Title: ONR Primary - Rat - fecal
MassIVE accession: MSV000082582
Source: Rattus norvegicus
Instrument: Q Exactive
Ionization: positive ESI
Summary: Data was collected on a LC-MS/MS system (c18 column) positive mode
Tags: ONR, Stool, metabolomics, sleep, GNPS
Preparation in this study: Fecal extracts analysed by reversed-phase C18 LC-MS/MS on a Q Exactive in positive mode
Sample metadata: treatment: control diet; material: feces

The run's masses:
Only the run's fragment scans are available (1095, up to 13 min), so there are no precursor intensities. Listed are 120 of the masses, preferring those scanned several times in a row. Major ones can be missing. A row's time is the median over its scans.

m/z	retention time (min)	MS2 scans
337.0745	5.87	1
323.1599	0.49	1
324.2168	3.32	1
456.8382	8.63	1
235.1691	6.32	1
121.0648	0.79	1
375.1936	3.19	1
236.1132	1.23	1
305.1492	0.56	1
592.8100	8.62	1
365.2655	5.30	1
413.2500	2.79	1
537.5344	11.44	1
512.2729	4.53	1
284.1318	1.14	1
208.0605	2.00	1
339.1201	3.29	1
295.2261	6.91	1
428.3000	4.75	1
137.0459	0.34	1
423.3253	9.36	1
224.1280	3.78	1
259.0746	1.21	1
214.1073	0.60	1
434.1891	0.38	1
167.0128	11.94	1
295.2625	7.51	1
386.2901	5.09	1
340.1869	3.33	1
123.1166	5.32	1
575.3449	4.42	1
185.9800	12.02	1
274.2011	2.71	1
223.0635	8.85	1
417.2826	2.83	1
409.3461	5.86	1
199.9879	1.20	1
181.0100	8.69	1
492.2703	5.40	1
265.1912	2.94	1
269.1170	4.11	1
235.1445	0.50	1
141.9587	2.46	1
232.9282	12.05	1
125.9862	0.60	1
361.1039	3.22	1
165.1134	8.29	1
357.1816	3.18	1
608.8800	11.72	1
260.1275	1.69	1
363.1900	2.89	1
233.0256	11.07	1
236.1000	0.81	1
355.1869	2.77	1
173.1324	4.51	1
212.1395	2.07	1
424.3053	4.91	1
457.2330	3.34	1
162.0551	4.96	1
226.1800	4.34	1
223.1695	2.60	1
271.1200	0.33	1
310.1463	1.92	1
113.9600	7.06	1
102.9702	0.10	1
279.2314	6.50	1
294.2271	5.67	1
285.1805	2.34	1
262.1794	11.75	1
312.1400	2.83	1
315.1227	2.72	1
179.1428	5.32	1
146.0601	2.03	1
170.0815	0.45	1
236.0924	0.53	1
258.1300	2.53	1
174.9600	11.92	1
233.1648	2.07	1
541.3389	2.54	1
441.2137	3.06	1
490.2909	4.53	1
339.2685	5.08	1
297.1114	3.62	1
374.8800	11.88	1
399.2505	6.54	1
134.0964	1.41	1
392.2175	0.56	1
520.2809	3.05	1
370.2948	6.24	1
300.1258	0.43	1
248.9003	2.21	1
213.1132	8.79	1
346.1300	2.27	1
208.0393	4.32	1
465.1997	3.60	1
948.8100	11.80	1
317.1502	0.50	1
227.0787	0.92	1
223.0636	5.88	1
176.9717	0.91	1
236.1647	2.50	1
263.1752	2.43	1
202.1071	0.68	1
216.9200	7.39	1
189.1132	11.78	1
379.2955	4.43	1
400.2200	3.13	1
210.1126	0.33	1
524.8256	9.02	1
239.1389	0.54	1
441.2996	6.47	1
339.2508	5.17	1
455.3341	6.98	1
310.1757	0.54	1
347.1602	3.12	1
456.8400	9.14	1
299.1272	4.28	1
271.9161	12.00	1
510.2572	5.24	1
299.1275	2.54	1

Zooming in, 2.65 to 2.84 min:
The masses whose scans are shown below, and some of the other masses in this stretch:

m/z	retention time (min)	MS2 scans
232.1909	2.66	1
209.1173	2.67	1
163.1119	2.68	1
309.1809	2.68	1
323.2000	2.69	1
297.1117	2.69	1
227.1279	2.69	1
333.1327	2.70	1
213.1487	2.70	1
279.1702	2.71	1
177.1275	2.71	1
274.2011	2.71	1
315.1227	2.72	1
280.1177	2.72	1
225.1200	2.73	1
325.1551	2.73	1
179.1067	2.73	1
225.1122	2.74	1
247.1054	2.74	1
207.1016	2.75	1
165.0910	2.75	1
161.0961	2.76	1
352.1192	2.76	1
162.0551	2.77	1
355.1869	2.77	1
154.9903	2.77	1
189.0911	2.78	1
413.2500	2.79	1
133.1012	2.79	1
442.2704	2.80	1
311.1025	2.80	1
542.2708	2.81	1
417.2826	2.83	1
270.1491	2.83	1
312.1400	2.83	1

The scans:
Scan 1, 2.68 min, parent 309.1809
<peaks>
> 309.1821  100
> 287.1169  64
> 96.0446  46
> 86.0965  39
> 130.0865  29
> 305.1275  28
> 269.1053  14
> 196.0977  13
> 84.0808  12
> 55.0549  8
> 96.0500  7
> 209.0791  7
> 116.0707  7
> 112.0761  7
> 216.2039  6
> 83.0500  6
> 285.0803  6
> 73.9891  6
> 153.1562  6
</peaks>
Best ion formula, uncertain: C16H25N2O4+. A better scan would help confirm this.
Peaks:
- 309.1821 = C16H25N2O4+ (precursor)
- 196.0977 = C10H14NO3+ (C6H11NO lost)
- 130.0865 = C6H12NO2+ (C10H13NO2 lost)
- 116.0707 = C5H10NO2+ (C11H15NO2 lost)
- 112.0761 = C6H10NO+ (C10H15NO3 lost)
- 96.0446 = C5H6NO+
- 86.0965 = C5H12N+
- 84.0808 = C5H10N+
- 83.0500 = C5H7O+
- 55.0549 = C4H7+

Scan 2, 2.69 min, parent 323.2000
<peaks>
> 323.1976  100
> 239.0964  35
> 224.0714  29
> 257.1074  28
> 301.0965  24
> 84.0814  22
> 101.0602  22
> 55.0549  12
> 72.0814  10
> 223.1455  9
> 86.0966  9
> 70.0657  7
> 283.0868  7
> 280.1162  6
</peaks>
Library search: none. Formula: undetermined. Low-mass fragments fit 101.0602 C5H9O2+, 86.0966 C5H12N+, 84.0814 C5H10N+, 72.0814 C4H10N+, 70.0657 C4H8N+, 55.0549 C4H7+. Often a marker: 86.0966 (leucine or isoleucine immonium), 84.0814 (lysine or pipecolate immonium), 70.0657 (proline immonium); isomers are possible.

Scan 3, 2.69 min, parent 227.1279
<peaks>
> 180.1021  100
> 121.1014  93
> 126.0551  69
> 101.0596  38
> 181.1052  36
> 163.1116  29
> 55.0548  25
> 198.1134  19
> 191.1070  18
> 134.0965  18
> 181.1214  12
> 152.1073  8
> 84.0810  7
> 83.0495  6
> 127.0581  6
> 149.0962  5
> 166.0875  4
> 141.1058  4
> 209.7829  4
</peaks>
Ion formula C12H19O4+; adduct and structure open. This ion alone may not settle the call.

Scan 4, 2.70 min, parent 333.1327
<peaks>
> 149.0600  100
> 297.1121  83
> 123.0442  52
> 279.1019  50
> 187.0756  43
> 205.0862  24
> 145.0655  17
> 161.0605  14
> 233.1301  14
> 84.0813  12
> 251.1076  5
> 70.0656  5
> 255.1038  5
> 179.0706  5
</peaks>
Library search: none. Formula: undetermined. Mass differences fit 2 H2O to 297.1121, 3 H2O to 279.1019, C6H10O4 to 187.0756. Low-mass fragments fit 84.0813 C5H10N+, 70.0656 C4H8N+.

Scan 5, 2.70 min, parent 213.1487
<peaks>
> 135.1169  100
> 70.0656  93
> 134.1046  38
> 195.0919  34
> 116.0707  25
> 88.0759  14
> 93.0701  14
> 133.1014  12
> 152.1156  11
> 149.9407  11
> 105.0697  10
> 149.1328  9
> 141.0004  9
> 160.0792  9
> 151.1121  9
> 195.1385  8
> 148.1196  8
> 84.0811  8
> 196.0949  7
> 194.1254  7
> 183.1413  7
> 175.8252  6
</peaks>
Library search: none. Formula: undetermined. Low-mass fragments fit 151.1121 C10H15O+, 149.1328 C11H17+, 135.1169 C10H15+, 93.0701 C7H9+.

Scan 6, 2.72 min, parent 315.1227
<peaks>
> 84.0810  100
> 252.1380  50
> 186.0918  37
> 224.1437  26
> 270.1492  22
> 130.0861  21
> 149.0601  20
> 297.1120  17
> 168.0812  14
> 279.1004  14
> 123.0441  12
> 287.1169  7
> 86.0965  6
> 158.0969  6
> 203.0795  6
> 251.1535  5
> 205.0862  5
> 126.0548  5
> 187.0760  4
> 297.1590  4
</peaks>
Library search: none. Formula: undetermined. Mass differences fit H2O to 297.1120. Low-mass fragments fit 158.0969 C11H12N+, 86.0965 C5H12N+, 84.0810 C5H10N+. Often a marker: 84.0810 (lysine or pipecolate immonium); isomers are possible.

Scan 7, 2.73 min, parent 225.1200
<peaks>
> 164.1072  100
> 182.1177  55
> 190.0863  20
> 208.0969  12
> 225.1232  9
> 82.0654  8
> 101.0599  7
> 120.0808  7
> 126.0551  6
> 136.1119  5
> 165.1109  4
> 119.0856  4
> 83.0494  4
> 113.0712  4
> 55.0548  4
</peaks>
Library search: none. Formula: undetermined. Low-mass fragments fit 101.0599 C5H9O2+, 82.0654 C5H8N+.

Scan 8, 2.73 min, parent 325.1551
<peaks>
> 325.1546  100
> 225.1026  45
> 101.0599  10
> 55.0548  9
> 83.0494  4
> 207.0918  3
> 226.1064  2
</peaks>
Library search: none. Tentative formulas, best first: C19H21N2O3+, score 0.81. Top candidate: [M+H]+ of C19H20N2O3. Assuming C19H21N2O3+: peaks explained: 225.1026 C14H13N2O+, 207.0918 C14H11N2+, 101.0599 C5H9O2+, 83.0494 C5H7O+, 55.0548 C4H7+.

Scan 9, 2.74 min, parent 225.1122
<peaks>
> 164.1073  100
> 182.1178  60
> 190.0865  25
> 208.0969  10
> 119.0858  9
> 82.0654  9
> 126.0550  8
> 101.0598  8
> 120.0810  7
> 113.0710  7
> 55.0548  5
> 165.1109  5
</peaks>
Best ion formula, uncertain: C12H17O4+. This ion alone may not settle the call. Much of the strong signal is not assigned to this ion.

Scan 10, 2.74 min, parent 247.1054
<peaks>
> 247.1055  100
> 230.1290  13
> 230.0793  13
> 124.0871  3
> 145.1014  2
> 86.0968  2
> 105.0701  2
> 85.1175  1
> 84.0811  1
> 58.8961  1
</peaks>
Best ion formula, uncertain: C11H16N2NaO3+. This ion alone may not settle the call.

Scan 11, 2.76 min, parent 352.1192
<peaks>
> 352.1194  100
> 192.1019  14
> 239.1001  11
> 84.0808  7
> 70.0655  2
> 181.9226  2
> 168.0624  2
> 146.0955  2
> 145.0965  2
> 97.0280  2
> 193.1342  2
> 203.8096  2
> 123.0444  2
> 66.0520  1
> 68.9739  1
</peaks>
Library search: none. Formula: undetermined. Low-mass fragments fit 145.0965 C6H13N2O2+, 123.0444 C7H7O2+, 84.0808 C5H10N+, 70.0655 C4H8N+. Often a marker: 84.0808 (lysine or pipecolate immonium), 70.0655 (proline immonium); isomers are possible.

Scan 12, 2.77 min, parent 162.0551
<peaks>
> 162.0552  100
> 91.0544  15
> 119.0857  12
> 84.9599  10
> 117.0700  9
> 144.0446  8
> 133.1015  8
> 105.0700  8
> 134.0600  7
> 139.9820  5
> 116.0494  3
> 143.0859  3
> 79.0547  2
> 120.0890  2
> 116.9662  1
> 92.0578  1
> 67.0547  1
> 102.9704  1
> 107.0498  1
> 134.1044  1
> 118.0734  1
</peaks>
Ion C9H8NO2+, likely [M+H]+ of C9H7NO2; structure open.

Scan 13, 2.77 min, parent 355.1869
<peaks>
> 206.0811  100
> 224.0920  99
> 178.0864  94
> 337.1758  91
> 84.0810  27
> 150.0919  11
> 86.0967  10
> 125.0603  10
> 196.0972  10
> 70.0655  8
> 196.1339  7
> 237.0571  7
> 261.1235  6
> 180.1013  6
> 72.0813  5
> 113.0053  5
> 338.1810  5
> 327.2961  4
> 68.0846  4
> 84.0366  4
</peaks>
Best ion formula, uncertain: C17H27N2O6+.
Peaks:
- 337.1758 = C17H25N2O5+ (H2O lost)
- 261.1235 = C14H17N2O3+
- 224.0920 = C11H14NO4+ (C6H13NO2 lost)
- 206.0811 = C11H12NO3+ (C6H15NO3 lost)
- 196.1339 = C11H18NO2+ (C6H9NO4 lost)
- 196.0972 = C10H14NO3+ (C7H13NO3 lost)
- 180.1013 = C10H14NO2+ (C7H13NO4 lost)
- 178.0864 = C10H12NO2+ (C7H15NO4 lost)
- 150.0919 = C9H12NO+
- 125.0603 = C7H9O2+
- 86.0967 = C5H12N+
- 84.0810 = C5H10N+
- 72.0813 = C4H10N+
- 70.0655 = C4H8N+

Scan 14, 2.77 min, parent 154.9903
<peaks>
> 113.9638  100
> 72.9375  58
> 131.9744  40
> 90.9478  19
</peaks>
Reads as inorganic or metal-containing ion.

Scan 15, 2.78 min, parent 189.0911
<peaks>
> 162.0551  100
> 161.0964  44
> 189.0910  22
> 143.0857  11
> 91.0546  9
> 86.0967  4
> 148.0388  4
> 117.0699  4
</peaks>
Ion formula C12H13O2+; adduct and structure open. Much of the strong signal is not assigned to this ion.

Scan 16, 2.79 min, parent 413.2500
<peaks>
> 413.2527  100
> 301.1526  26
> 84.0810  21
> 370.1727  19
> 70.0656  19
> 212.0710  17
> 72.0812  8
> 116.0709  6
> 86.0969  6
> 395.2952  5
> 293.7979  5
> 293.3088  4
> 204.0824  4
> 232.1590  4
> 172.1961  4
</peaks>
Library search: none. Formula: undetermined. Low-mass fragments fit 116.0709 C5H10NO2+, 86.0969 C5H12N+, 84.0810 C5H10N+, 72.0812 C4H10N+, 70.0656 C4H8N+. Often a marker: 86.0969 (leucine or isoleucine immonium), 84.0810 (lysine or pipecolate immonium), 70.0656 (proline immonium); isomers are possible.

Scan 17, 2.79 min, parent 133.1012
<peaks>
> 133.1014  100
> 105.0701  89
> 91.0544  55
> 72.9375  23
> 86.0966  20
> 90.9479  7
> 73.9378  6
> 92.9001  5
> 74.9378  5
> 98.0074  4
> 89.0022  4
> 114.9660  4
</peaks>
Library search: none. Formula: undetermined. Mass differences fit C2H4 to 105.0701, C3H6 to 91.0544. Low-mass fragments fit 105.0701 C8H9+, 91.0544 C7H7+. Often a marker: 91.0544 (benzyl or tropylium); isomers are possible.

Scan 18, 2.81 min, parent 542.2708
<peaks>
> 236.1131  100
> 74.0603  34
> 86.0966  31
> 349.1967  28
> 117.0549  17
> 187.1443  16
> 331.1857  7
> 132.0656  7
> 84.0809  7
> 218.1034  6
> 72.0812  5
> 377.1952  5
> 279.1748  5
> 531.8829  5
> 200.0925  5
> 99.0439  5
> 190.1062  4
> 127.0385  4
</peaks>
Ion C25H40N3O10+, likely [M+H]+ of C25H39N3O10; structure open. Likely class: Carboxylic acids and derivatives.
Structure candidates for C25H39N3O10 [M+H]+, most likely first:
- CC(C)CC(NC(=O)C(NCC(=O)C(O)C(O)C(O)CO)C(C)O)C(=O)NC(Cc1ccccc1)C(=O)O (in silico): 0.07
- CCC(C)C(NC(=O)C(NCC(=O)C(O)C(O)C(O)CO)C(C)O)C(=O)NC(Cc1ccccc1)C(=O)O (in silico): 0.05
- not listed: 0.88
Peaks:
- 377.1952 = C21H29O6+ (C4H11N3O4 lost)
- 349.1967 = C15H29N2O7+ (C10H11NO3 lost)
- 331.1857 = C15H27N2O6+
- 279.1748 = C20H23O+
- 236.1131 = C9H18NO6+
- 218.1034 = C9H16NO5+
- 200.0925 = C9H14NO4+
- 187.1443 = C9H19N2O2+
- 132.0656 = C5H10NO3+
- 127.0385 = C6H7O3+
- 117.0549 = C5H9O3+
- 99.0439 = C5H7O2+
- 86.0966 = C5H12N+
- 84.0809 = C5H10N+
- 74.0603 = C3H8NO+
- 72.0812 = C4H10N+

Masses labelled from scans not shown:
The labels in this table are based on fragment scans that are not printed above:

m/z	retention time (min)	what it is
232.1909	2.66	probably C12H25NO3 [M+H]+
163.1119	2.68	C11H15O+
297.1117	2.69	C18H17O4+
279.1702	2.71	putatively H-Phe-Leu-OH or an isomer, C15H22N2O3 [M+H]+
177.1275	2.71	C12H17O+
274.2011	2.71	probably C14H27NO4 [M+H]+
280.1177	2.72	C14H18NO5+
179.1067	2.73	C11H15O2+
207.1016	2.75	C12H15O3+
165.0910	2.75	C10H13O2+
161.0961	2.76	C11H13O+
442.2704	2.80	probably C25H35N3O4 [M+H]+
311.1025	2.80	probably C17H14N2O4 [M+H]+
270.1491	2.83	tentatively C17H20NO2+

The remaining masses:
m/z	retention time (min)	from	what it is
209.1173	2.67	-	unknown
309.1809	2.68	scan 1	tentatively C16H25N2O4+
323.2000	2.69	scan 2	unknown
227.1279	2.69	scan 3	probably C12H19O4+
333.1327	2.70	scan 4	unknown
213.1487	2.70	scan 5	unknown
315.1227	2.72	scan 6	unknown
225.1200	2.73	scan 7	unknown
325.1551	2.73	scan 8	unknown
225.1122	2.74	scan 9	tentatively C12H17O4+ (the spectrum may be mixed)
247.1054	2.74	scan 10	tentatively C11H16N2NaO3+
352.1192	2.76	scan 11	unknown
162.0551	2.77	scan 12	probably C9H7NO2 [M+H]+
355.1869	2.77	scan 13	tentatively C17H27N2O6+
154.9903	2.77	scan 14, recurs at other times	probably an inorganic or metal-containing ion (perhaps background, or a peak's tail)
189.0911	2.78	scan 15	probably C12H13O2+ (the spectrum may be mixed)
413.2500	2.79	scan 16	unknown
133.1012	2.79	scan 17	unknown
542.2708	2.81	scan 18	probably C25H39N3O10 [M+H]+
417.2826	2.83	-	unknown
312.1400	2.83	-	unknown